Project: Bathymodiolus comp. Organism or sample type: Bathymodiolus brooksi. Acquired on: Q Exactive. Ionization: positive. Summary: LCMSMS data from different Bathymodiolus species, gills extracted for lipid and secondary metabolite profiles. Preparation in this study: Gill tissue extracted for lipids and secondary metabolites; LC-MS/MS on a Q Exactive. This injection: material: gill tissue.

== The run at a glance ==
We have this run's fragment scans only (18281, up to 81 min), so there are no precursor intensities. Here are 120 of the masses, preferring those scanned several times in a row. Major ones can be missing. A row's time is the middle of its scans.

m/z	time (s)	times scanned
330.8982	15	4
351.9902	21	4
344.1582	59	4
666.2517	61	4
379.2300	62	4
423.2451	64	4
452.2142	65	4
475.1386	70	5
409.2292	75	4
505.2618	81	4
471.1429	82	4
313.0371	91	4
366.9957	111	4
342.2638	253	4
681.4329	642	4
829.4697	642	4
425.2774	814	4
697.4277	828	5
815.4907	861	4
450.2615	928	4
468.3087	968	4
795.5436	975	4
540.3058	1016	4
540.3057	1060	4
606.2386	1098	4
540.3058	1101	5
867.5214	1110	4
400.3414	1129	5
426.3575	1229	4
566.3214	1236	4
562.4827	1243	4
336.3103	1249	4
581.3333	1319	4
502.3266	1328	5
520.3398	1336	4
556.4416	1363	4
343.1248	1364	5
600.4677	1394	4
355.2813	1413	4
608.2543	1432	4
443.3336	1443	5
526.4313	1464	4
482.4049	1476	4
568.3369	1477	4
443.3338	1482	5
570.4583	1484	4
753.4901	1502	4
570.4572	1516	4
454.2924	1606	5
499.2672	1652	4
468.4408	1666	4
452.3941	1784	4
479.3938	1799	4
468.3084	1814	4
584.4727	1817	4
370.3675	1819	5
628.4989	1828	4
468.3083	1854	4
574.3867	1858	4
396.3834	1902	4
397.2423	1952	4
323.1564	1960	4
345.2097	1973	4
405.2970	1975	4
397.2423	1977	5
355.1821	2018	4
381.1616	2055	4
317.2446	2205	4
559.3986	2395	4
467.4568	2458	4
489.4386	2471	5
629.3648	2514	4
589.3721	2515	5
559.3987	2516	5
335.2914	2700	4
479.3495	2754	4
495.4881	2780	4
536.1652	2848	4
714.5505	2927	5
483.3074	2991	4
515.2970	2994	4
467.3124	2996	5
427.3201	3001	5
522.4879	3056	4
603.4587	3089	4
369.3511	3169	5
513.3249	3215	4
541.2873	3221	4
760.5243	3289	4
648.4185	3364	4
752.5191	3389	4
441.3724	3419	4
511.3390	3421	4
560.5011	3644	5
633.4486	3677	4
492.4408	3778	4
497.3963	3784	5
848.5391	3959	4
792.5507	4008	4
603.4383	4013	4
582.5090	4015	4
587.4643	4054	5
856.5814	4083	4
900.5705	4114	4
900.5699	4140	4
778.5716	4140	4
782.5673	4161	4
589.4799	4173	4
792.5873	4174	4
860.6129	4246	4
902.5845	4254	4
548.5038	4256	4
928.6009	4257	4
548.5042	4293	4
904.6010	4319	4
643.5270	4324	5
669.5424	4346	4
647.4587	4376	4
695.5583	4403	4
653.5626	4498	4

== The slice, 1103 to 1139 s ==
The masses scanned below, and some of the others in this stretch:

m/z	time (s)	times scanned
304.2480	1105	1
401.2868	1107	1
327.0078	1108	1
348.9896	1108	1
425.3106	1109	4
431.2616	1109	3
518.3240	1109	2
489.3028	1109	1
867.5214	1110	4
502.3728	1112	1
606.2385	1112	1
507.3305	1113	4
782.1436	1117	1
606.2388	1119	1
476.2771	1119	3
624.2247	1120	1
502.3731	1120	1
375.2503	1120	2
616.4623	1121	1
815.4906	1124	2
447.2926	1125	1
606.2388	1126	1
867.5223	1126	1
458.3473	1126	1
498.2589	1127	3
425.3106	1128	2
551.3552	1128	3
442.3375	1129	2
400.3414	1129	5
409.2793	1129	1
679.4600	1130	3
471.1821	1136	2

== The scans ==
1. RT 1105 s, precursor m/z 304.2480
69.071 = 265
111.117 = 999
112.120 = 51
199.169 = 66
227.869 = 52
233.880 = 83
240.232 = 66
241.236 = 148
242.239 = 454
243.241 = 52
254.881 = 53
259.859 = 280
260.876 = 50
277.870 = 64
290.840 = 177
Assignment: Tentatively 2,2,4-Trimethyl-1,3-pentadienol diisobutyrate, CC(C)C(=O)OCC(C)(C)C(OC(=O)C(C)C)C(C)C (C16H30O4, [M+NH4]+).
Ranked candidates for C16H30O4 [M+NH4]+: 2,2,4-Trimethyl-1,3-pentadienol diisobutyrate, CC(C)C(=O)OCC(C)(C)C(OC(=O)C(C)C)C(C)C: 0.69; (3-butanoyloxy-2,2,4-trimethylpentyl) butanoate, CCCC(=O)OCC(C)(C)C(OC(=O)CCC)C(C)C: 0.05; something else: 0.26
Assigned peaks: 69.071: C5H9+; 111.117: C8H15+; 199.169: C12H23O2+

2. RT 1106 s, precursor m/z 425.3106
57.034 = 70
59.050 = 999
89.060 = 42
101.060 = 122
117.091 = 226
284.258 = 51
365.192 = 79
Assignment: [M+H]+ of C21H44O8, probably PPG (7), CC(O)COC(C)COC(C)COC(C)COC(C)COC(C)COC(C)CO.
Ranked candidates for C21H44O8 [M+H]+: PPG (7), CC(O)COC(C)COC(C)COC(C)COC(C)COC(C)COC(C)CO: 0.71; something else: 0.29
Assigned peaks: 57.034: C3H5O+; 59.050: C3H7O+; 89.060: C4H9O2+ (piece *COC(C)CO); 101.060: C5H9O2+; 117.091: C6H13O2+

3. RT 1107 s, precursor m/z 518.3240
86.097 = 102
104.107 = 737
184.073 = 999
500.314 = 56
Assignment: Fragments are those of a lysophosphatidylcholine. Mass fits LPC 18:3, C26H48NO7P, as [M+H]+.
Assigned peaks: 86.097: C5H12N+; 104.107: C5H14NO+; 184.073: C5H15NO4P+; 500.314: C26H47NO6P+ (loss of H2O)

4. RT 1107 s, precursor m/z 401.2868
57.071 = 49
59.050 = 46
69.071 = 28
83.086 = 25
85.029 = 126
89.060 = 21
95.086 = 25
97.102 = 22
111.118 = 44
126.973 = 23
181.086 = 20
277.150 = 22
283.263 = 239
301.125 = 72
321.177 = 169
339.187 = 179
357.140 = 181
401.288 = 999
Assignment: Small ions: 111.118 C8H15+, 97.102 C7H13+, 95.086 C7H11+, 89.060 C4H9O2+, 85.029 C4H5O2+, 83.086 C6H11+, 69.071 C5H9+.

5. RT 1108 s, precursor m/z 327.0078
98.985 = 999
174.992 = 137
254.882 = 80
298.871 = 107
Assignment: Best ion formula, uncertain: C9H19Cl3O4P+.

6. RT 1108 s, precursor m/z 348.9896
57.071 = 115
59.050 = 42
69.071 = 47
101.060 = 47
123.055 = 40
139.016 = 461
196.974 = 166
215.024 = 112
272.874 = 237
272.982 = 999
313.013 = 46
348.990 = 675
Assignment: [M+Na]+ of C9H18Cl3O4P; probably Tris(1-chloro-2-propyl)phosphate, CC(CCl)OP(=O)(OC(C)CCl)OC(C)CCl or a near isomer.
Ranked candidates for C9H18Cl3O4P [M+Na]+: Tris(1-chloro-2-propyl)phosphate, CC(CCl)OP(=O)(OC(C)CCl)OC(C)CCl: 0.46; Tris(3-chloropropyl) phosphate, O=P(OCCCCl)(OCCCCl)OCCCCl: 0.09; Tris(2-chloropropyl) phosphate, CC(Cl)COP(=O)(OCC(C)Cl)OCC(C)Cl: 0.06; bis(1-chloropropan-2-yl) 2-chloropropyl phosphate, CC(Cl)COP(=O)(OC(C)CCl)OC(C)CCl: 0.05; something else: 0.34
Assigned peaks: 57.071: C4H9+; 59.050: C3H7O+; 69.071: C5H9+; 313.013: C9H17Cl2NaO4P+ (loss of HCl); 348.990: C9H18Cl3NaO4P+ precursor

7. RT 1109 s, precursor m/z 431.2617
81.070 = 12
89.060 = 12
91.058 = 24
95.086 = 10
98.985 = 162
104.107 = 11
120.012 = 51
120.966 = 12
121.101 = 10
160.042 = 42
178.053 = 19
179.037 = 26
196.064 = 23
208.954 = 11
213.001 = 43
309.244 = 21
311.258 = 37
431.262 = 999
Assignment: Best ion formula, uncertain: C20H40NaO8+. This ion alone may not settle the call.

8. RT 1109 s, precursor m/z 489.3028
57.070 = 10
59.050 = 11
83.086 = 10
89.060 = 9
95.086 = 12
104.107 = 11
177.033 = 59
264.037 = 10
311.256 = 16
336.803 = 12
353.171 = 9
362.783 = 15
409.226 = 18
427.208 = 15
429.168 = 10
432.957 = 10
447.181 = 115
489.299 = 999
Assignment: Small ions: 104.107 C5H14NO+, 95.086 C7H11+, 89.060 C4H9O2+, 83.086 C6H11+, 59.050 C3H7O+, 57.070 C4H9+.

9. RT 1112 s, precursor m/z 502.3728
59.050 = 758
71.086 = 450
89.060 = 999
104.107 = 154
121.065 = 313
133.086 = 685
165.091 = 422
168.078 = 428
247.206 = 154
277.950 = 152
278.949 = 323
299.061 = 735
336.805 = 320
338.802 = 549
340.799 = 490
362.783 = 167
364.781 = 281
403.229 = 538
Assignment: Ion C27H52NO7+, likely [M+NH4]+ of C27H48O7; structure open.
Ranked candidates for C27H48O7 [M+NH4]+: CCCCCCCCCc1ccc(OCCOCCOCCOCCOCCOCCO)cc1: 0.43; CCCCCCC(C)(C)c1ccc(OCCOCCOCCOCCOCCOCCO)cc1: 0.05; CCCCCCCCCc1ccccc1OCCOCCOCCOCCOCCOCCO: 0.05; something else: 0.47
Assigned peaks: 59.050: C3H7O+; 71.086: C5H11+; 121.065: C8H9O+; 165.091: C10H13O2+; 168.078: C9H12O3+•; 247.206: C17H27O+

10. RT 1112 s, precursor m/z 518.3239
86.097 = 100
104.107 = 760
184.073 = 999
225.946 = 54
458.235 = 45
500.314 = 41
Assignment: lysophosphatidylcholine; LPC 18:3; C26H48NO7P; [M+H]+.
Assigned peaks: 86.097: C5H12N+; 104.107: C5H14NO+; 184.073: C5H15NO4P+; 500.314: C26H47NO6P+ (loss of H2O)

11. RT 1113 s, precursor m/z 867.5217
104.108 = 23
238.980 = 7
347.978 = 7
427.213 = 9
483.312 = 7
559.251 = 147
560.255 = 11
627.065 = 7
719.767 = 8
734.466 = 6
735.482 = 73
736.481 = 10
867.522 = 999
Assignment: Precursor loses C5H8O4 to 735.482. Small ions: 104.108 C5H14NO+. Commonly read as 104.108 (choline), though other structures fit.

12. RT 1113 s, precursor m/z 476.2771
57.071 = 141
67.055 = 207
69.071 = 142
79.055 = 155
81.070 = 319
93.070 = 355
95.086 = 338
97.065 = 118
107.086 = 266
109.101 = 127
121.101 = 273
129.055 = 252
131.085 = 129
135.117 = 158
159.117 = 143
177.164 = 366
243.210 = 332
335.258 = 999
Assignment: Fragments are those of a lysophosphatidylethanolamine. Mass fits LPE 18:3, C23H42NO7P, as [M+H]+. The chain is known only by its carbons and double bonds.
Assigned peaks: 57.071: C4H9+; 67.055: C5H7+; 69.071: C5H9+; 79.055: C6H7+; 81.070: C6H9+; 93.070: C7H9+; 95.086: C7H11+; 97.065: C6H9O+; 107.086: C8H11+; 109.101: C8H13+; 121.101: C9H13+; 129.055: C6H9O3+; 131.085: C10H11+; 135.117: C10H15+; 159.117: C12H15+; 177.164: C13H21+; 243.210: C18H27+

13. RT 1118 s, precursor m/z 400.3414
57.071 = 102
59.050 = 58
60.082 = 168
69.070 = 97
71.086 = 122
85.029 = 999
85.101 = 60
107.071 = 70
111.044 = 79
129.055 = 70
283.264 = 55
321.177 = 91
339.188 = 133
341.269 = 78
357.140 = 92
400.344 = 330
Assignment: Lipid: CAR 16:0 (C23H45NO4, [M+H]+).
Assigned peaks: 57.071: C4H9+; 59.050: C3H7O+; 60.082: C3H10N+; 69.070: C5H9+; 71.086: C5H11+; 85.029: C4H5O2+; 85.101: C6H13+; 107.071: C4H11O3+; 111.044: C6H7O2+; 129.055: C6H9O3+; 283.264: C18H35O2+; 341.269: C20H37O4+ (loss of C3H9N); 400.344: C23H46NO4+ precursor

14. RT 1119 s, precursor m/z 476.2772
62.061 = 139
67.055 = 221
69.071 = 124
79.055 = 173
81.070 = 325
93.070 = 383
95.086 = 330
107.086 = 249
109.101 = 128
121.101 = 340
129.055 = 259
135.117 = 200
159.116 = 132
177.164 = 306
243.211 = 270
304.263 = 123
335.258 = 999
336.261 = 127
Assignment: Lipid: LPE 18:3 (C23H42NO7P, [M+H]+).
Assigned peaks: 62.061: C2H8NO+; 67.055: C5H7+; 69.071: C5H9+; 79.055: C6H7+; 81.070: C6H9+; 93.070: C7H9+; 95.086: C7H11+; 107.086: C8H11+; 109.101: C8H13+; 121.101: C9H13+; 129.055: C6H9O3+; 135.117: C10H15+; 159.116: C12H15+; 177.164: C13H21+; 243.211: C18H27+

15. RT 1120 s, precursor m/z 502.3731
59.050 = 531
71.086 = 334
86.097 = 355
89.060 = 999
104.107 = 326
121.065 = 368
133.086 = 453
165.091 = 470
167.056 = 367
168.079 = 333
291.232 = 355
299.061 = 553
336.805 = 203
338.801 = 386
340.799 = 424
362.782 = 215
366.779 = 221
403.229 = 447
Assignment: Ion formula C27H52NO7+; adduct and structure open.
Assigned peaks: 59.050: C3H7O+; 71.086: C5H11+; 121.065: C8H9O+; 165.091: C10H13O2+; 167.056: C5H11O6+; 168.079: C9H12O3+•

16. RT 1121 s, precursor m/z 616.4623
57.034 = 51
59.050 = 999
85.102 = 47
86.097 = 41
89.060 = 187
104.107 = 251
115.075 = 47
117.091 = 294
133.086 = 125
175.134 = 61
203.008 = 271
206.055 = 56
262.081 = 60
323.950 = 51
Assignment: Ion formula C30H66NO11+; adduct and structure open.
Assigned peaks: 57.034: C3H5O+; 59.050: C3H7O+; 85.102: C6H13+; 89.060: C4H9O2+; 115.075: C6H11O2+; 117.091: C6H13O2+; 133.086: C6H13O3+; 175.134: C9H19O3+

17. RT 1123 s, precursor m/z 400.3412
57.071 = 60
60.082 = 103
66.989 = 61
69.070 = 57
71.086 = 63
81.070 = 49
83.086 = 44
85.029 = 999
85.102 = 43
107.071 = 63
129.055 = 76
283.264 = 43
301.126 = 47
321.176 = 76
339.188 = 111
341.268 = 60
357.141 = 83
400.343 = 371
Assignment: Lipid: CAR 16:0 (C23H45NO4, [M+H]+). The spectrum gives chain length, not branching or attachment site.
Assigned peaks: 57.071: C4H9+; 60.082: C3H10N+; 69.070: C5H9+; 71.086: C5H11+; 81.070: C6H9+; 83.086: C6H11+; 85.029: C4H5O2+; 85.102: C6H13+; 107.071: C4H11O3+; 129.055: C6H9O3+; 283.264: C18H35O2+; 400.343: C23H46NO4+ precursor

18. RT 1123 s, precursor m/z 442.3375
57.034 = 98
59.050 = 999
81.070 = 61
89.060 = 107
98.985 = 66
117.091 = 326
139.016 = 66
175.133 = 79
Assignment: [M+NH4]+ of C21H44O8: PPG (7), CC(O)COC(C)COC(C)COC(C)COC(C)COC(C)COC(C)CO, or an isomer much like it.
Ranked candidates for C21H44O8 [M+NH4]+: PPG (7), CC(O)COC(C)COC(C)COC(C)COC(C)COC(C)COC(C)CO: 0.33; CC(O)COCC(C)OCC(C)OCC(C)OCC(C)OCC(C)OCC(C)O: 0.06; something else: 0.61
Assigned peaks: 57.034: C3H5O+; 59.050: C3H7O+; 81.070: C6H9+; 89.060: C4H9O2+; 117.091: C6H13O2+; 175.133: C9H19O3+

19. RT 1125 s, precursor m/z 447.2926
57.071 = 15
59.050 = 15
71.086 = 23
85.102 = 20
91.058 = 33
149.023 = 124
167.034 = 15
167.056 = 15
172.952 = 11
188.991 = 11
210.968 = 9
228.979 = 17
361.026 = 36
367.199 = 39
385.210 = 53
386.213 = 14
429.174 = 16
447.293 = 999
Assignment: Ion formula C21H44NaO8+; adduct and structure open. This ion alone may not settle the call.

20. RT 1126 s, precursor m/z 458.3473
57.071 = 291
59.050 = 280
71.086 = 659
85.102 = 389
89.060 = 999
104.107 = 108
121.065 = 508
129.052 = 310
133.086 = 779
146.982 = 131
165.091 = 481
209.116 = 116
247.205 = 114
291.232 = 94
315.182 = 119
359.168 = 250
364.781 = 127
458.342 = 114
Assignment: Tentatively CCCCCCCCCc1ccc(OCCOCCOCCOCCOCCO)cc1 or a related isomer (C25H44O6, [M+NH4]+).
Ranked candidates for C25H44O6 [M+NH4]+: CCCCCCCCCc1ccc(OCCOCCOCCOCCOCCO)cc1: 0.17; CCCCCCC(C)(C)c1ccc(OCCOCCOCCOCCOCCO)cc1: 0.13; something else: 0.70
Assigned peaks: 57.071: C4H9+; 59.050: C3H7O+; 71.086: C5H11+; 85.102: C6H13+; 121.065: C8H9O+; 165.091: C10H13O2+; 315.182: C16H27O6+

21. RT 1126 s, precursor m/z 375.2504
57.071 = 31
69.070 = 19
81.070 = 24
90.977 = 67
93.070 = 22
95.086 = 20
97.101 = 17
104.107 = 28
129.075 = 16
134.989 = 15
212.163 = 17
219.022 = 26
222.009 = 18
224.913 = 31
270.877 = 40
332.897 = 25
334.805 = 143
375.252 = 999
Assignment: Small ions: 104.107 C5H14NO+, 97.101 C7H13+, 95.086 C7H11+, 93.070 C7H9+, 81.070 C6H9+, 69.070 C5H9+. Commonly read as 104.107 (choline), though other structures fit.

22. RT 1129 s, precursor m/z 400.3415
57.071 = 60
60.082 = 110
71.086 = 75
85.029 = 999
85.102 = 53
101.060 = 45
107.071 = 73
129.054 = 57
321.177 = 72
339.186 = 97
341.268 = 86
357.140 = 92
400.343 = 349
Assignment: Level 3: CAR 16:0 | C23H45NO4 | [M+H]+.
Assigned peaks: 57.071: C4H9+; 60.082: C3H10N+; 71.086: C5H11+; 85.029: C4H5O2+; 85.102: C6H13+; 101.060: C5H9O2+; 107.071: C4H11O3+; 129.054: C6H9O3+; 400.343: C23H46NO4+ precursor

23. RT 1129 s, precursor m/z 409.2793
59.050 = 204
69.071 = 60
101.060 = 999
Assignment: Ion formula C20H41O8+; adduct and structure open.
Ranked candidates for C20H40O8 [M+H]+: CC(=O)OCC(C)OCC(C)OCC(C)OCC(C)OCC(C)OCC(C)O (in silico): 0.11; CC(=O)OC(C)COC(C)COC(C)COC(C)COC(C)COC(C)CO (in silico): 0.08; something else: 0.81
Assigned peaks: 59.050: C3H7O+; 69.071: C5H9+; 101.060: C5H9O2+

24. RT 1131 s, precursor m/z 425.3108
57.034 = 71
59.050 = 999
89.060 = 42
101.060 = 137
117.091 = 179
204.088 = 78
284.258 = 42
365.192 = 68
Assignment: [M+H]+ of C21H44O8, probably PPG (7), CC(O)COC(C)COC(C)COC(C)COC(C)COC(C)COC(C)CO.
Ranked candidates for C21H44O8 [M+H]+: PPG (7), CC(O)COC(C)COC(C)COC(C)COC(C)COC(C)COC(C)CO: 0.71; something else: 0.29
Assigned peaks: 57.034: C3H5O+; 59.050: C3H7O+; 89.060: C4H9O2+ (piece *COC(C)CO); 101.060: C5H9O2+; 117.091: C6H13O2+

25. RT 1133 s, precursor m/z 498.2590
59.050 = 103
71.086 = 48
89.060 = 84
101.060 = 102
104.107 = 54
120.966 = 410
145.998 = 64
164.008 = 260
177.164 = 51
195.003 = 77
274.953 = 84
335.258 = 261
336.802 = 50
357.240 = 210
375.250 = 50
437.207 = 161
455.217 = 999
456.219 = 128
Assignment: Lipid LPE 18:3 (C23H42NO7P, [M+Na]+); chains and positions are not fixed.
Assigned peaks: 59.050: C3H7O+; 71.086: C5H11+; 89.060: C4H9O2+; 101.060: C5H9O2+; 104.107: C5H14NO+; 145.998: C2H6NNaO3P+; 164.008: C2H8NNaO4P+; 177.164: C13H21+; 195.003: C3H9NaO6P+; 335.258: C19H36NaO3+; 357.240: C21H34NaO3+; 437.207: C21H35NaO6P+ (loss of C2H7NO); 455.217: C21H37NaO7P+ (loss of C2H5N)

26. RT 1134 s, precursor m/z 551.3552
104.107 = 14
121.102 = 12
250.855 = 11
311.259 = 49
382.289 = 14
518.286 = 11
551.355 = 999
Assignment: Ion C29H52NaO8+, likely [M+Na]+ of C29H52O8; structure open. Class: Phenol ethers. This ion alone may not settle the call.
Assigned peaks: 121.102: C9H13+; 311.259: C19H35O3+; 551.355: C29H52NaO8+ precursor

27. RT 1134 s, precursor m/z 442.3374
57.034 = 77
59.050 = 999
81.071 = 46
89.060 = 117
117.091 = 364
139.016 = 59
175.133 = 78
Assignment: [M+NH4]+ of C21H44O8: PPG (7), CC(O)COC(C)COC(C)COC(C)COC(C)COC(C)COC(C)CO, or an isomer much like it.
Ranked candidates for C21H44O8 [M+NH4]+: PPG (7), CC(O)COC(C)COC(C)COC(C)COC(C)COC(C)COC(C)CO: 0.34; CC(O)COCC(C)OCC(C)OCC(C)OCC(C)OCC(C)OCC(C)O: 0.06; something else: 0.60
Assigned peaks: 57.034: C3H5O+; 59.050: C3H7O+; 81.071: C6H9+; 89.060: C4H9O2+; 117.091: C6H13O2+; 175.133: C9H19O3+

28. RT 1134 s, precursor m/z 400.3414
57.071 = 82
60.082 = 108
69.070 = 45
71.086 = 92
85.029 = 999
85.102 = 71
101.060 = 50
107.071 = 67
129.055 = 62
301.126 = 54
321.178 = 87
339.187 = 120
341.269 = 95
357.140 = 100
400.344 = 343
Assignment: acylcarnitine; CAR 16:0; C23H45NO4; [M+H]+. Branching and the place of the chain on the backbone are not determined.
Assigned peaks: 57.071: C4H9+; 60.082: C3H10N+; 69.070: C5H9+; 71.086: C5H11+; 85.029: C4H5O2+; 85.102: C6H13+; 101.060: C5H9O2+; 107.071: C4H11O3+; 129.055: C6H9O3+; 341.269: C20H37O4+ (loss of C3H9N); 400.344: C23H46NO4+ precursor

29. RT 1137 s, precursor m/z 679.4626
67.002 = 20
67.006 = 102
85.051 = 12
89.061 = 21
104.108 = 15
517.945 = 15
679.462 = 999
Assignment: Best ion formula, uncertain: C33H68NaO12+. This ion alone may not settle the call.

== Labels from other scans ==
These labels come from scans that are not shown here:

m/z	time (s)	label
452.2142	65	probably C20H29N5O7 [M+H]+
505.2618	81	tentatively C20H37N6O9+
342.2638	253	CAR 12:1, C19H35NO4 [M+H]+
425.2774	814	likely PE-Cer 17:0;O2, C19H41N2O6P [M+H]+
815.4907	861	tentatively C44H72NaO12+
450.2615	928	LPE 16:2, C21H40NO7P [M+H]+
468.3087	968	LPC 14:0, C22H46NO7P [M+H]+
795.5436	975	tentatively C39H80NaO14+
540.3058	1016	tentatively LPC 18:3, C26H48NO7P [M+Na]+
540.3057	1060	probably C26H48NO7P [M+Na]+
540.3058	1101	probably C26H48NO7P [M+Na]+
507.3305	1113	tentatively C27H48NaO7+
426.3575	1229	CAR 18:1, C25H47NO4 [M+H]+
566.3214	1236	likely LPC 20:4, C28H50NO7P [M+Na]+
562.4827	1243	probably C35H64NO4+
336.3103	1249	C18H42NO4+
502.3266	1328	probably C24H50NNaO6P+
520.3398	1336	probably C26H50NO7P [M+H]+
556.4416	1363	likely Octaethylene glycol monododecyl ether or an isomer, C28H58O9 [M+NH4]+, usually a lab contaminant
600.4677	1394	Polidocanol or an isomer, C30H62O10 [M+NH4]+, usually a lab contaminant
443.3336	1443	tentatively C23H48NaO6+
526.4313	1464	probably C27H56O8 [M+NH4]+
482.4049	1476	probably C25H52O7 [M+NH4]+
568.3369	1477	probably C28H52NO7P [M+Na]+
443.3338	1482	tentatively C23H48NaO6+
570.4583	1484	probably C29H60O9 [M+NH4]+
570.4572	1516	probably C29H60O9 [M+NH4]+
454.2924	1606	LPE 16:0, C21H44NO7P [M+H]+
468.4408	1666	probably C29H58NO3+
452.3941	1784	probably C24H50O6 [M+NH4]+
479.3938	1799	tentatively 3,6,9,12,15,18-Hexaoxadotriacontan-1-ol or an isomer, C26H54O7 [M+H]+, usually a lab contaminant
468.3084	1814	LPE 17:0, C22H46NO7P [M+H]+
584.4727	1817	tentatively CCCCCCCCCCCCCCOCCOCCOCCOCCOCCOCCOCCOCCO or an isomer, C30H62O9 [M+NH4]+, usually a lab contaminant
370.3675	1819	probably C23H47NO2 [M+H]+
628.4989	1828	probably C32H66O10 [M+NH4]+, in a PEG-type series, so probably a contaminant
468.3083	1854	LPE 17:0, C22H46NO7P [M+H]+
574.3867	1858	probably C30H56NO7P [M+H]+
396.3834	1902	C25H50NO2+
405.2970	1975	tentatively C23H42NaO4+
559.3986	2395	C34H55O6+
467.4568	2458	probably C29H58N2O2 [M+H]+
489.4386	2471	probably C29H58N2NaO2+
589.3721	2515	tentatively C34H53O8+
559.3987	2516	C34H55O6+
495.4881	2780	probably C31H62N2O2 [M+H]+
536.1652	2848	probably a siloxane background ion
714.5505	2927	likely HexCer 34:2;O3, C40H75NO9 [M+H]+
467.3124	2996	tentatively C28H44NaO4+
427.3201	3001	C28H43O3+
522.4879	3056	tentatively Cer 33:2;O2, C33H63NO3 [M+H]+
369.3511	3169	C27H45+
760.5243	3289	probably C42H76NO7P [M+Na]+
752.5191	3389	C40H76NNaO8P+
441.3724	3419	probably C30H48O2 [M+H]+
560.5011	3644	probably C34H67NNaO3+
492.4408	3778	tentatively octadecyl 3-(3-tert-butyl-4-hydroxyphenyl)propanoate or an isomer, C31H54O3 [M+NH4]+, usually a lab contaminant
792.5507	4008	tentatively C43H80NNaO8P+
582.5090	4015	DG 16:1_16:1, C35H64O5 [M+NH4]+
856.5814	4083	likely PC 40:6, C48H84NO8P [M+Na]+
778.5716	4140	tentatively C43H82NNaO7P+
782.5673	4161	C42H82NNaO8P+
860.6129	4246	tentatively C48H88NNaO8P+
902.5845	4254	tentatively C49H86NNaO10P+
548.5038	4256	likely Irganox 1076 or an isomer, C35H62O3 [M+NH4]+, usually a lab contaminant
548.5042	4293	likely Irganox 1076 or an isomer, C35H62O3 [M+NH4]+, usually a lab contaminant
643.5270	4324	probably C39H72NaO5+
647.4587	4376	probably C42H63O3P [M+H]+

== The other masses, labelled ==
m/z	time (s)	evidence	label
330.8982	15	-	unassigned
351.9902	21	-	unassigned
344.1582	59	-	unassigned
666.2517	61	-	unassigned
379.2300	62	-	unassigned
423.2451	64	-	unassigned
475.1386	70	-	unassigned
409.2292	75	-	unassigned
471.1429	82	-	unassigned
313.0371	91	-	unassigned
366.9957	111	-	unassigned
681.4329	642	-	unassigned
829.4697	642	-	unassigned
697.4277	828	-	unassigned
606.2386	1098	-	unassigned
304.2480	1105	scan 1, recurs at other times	tentatively 2,2,4-Trimethyl-1,3-pentadienol diisobutyrate, C16H30O4 [M+NH4]+, usually a lab contaminant (perhaps background, or a peak's tail)
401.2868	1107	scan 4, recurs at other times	unassigned (perhaps background, or a peak's tail)
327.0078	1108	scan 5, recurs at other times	tentatively C9H19Cl3O4P+ (perhaps background, or a peak's tail)
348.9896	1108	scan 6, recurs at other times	likely Tris(1-chloro-2-propyl)phosphate or an isomer, C9H18Cl3O4P [M+Na]+, usually a lab contaminant (perhaps background, or a peak's tail)
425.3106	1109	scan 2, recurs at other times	likely PPG (7), C21H44O8 [M+H]+, usually a lab contaminant (perhaps background, or a peak's tail)
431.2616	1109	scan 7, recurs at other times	tentatively C20H40NaO8+ (perhaps background, or a peak's tail)
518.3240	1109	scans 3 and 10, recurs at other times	LPC 18:3, C26H48NO7P [M+H]+ (perhaps background, or a peak's tail)
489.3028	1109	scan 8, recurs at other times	unassigned (perhaps background, or a peak's tail)
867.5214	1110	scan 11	unassigned
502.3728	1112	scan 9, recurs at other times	probably C27H48O7 [M+NH4]+ (perhaps background, or a peak's tail)
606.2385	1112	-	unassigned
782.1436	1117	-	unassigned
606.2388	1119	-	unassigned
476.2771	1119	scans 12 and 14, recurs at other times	LPE 18:3, C23H42NO7P [M+H]+ (perhaps background, or a peak's tail)
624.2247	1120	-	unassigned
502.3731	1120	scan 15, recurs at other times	C27H52NO7+ (perhaps background, or a peak's tail)
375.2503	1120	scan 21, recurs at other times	unassigned (perhaps background, or a peak's tail)
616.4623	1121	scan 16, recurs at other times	C30H66NO11+ (perhaps background, or a peak's tail)
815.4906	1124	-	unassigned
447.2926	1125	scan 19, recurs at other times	probably C21H44NaO8+ (perhaps background, or a peak's tail)
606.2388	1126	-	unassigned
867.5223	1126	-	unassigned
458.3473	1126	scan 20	tentatively CCCCCCCCCc1ccc(OCCOCCOCCOCCOCCO)cc1 or an isomer, C25H44O6 [M+NH4]+, usually a lab contaminant
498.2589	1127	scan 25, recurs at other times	LPE 18:3, C23H42NO7P [M+Na]+ (perhaps background, or a peak's tail)
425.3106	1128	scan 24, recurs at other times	likely PPG (7), C21H44O8 [M+H]+, usually a lab contaminant (perhaps background, or a peak's tail)
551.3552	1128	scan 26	probably C29H52O8 [M+Na]+
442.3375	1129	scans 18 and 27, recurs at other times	PPG (7) or an isomer, C21H44O8 [M+NH4]+, usually a lab contaminant (perhaps background, or a peak's tail)
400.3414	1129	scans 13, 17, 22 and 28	CAR 16:0, C23H45NO4 [M+H]+
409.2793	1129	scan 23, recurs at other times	C20H41O8+ (perhaps background, or a peak's tail)
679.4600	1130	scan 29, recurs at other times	tentatively C33H68NaO12+ (perhaps background, or a peak's tail)
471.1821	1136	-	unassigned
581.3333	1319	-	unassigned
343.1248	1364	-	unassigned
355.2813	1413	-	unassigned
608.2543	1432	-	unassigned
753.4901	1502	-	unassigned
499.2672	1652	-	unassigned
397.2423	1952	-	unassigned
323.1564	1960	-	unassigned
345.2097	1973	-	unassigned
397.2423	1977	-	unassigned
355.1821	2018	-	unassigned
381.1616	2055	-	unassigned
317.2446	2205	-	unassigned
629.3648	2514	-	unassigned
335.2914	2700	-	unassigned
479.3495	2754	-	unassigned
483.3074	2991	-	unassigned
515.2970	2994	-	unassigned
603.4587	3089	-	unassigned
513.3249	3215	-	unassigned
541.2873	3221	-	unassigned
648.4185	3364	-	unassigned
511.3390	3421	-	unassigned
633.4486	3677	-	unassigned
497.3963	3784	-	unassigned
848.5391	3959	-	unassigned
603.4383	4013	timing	probably [M+K]+ of the molecule that gives 582.5090 (DG 16:1_16:1)
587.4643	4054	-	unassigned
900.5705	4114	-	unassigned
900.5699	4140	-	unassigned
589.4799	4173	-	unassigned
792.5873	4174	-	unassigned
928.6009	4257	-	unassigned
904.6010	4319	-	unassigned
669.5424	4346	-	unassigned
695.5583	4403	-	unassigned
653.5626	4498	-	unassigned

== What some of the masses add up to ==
- At 4015 s, 2 masses probably come from one molecule, DG 16:1_16:1 (C35H64O5): 582.5090 [M+NH4]+ and 603.4383 [M+K]+.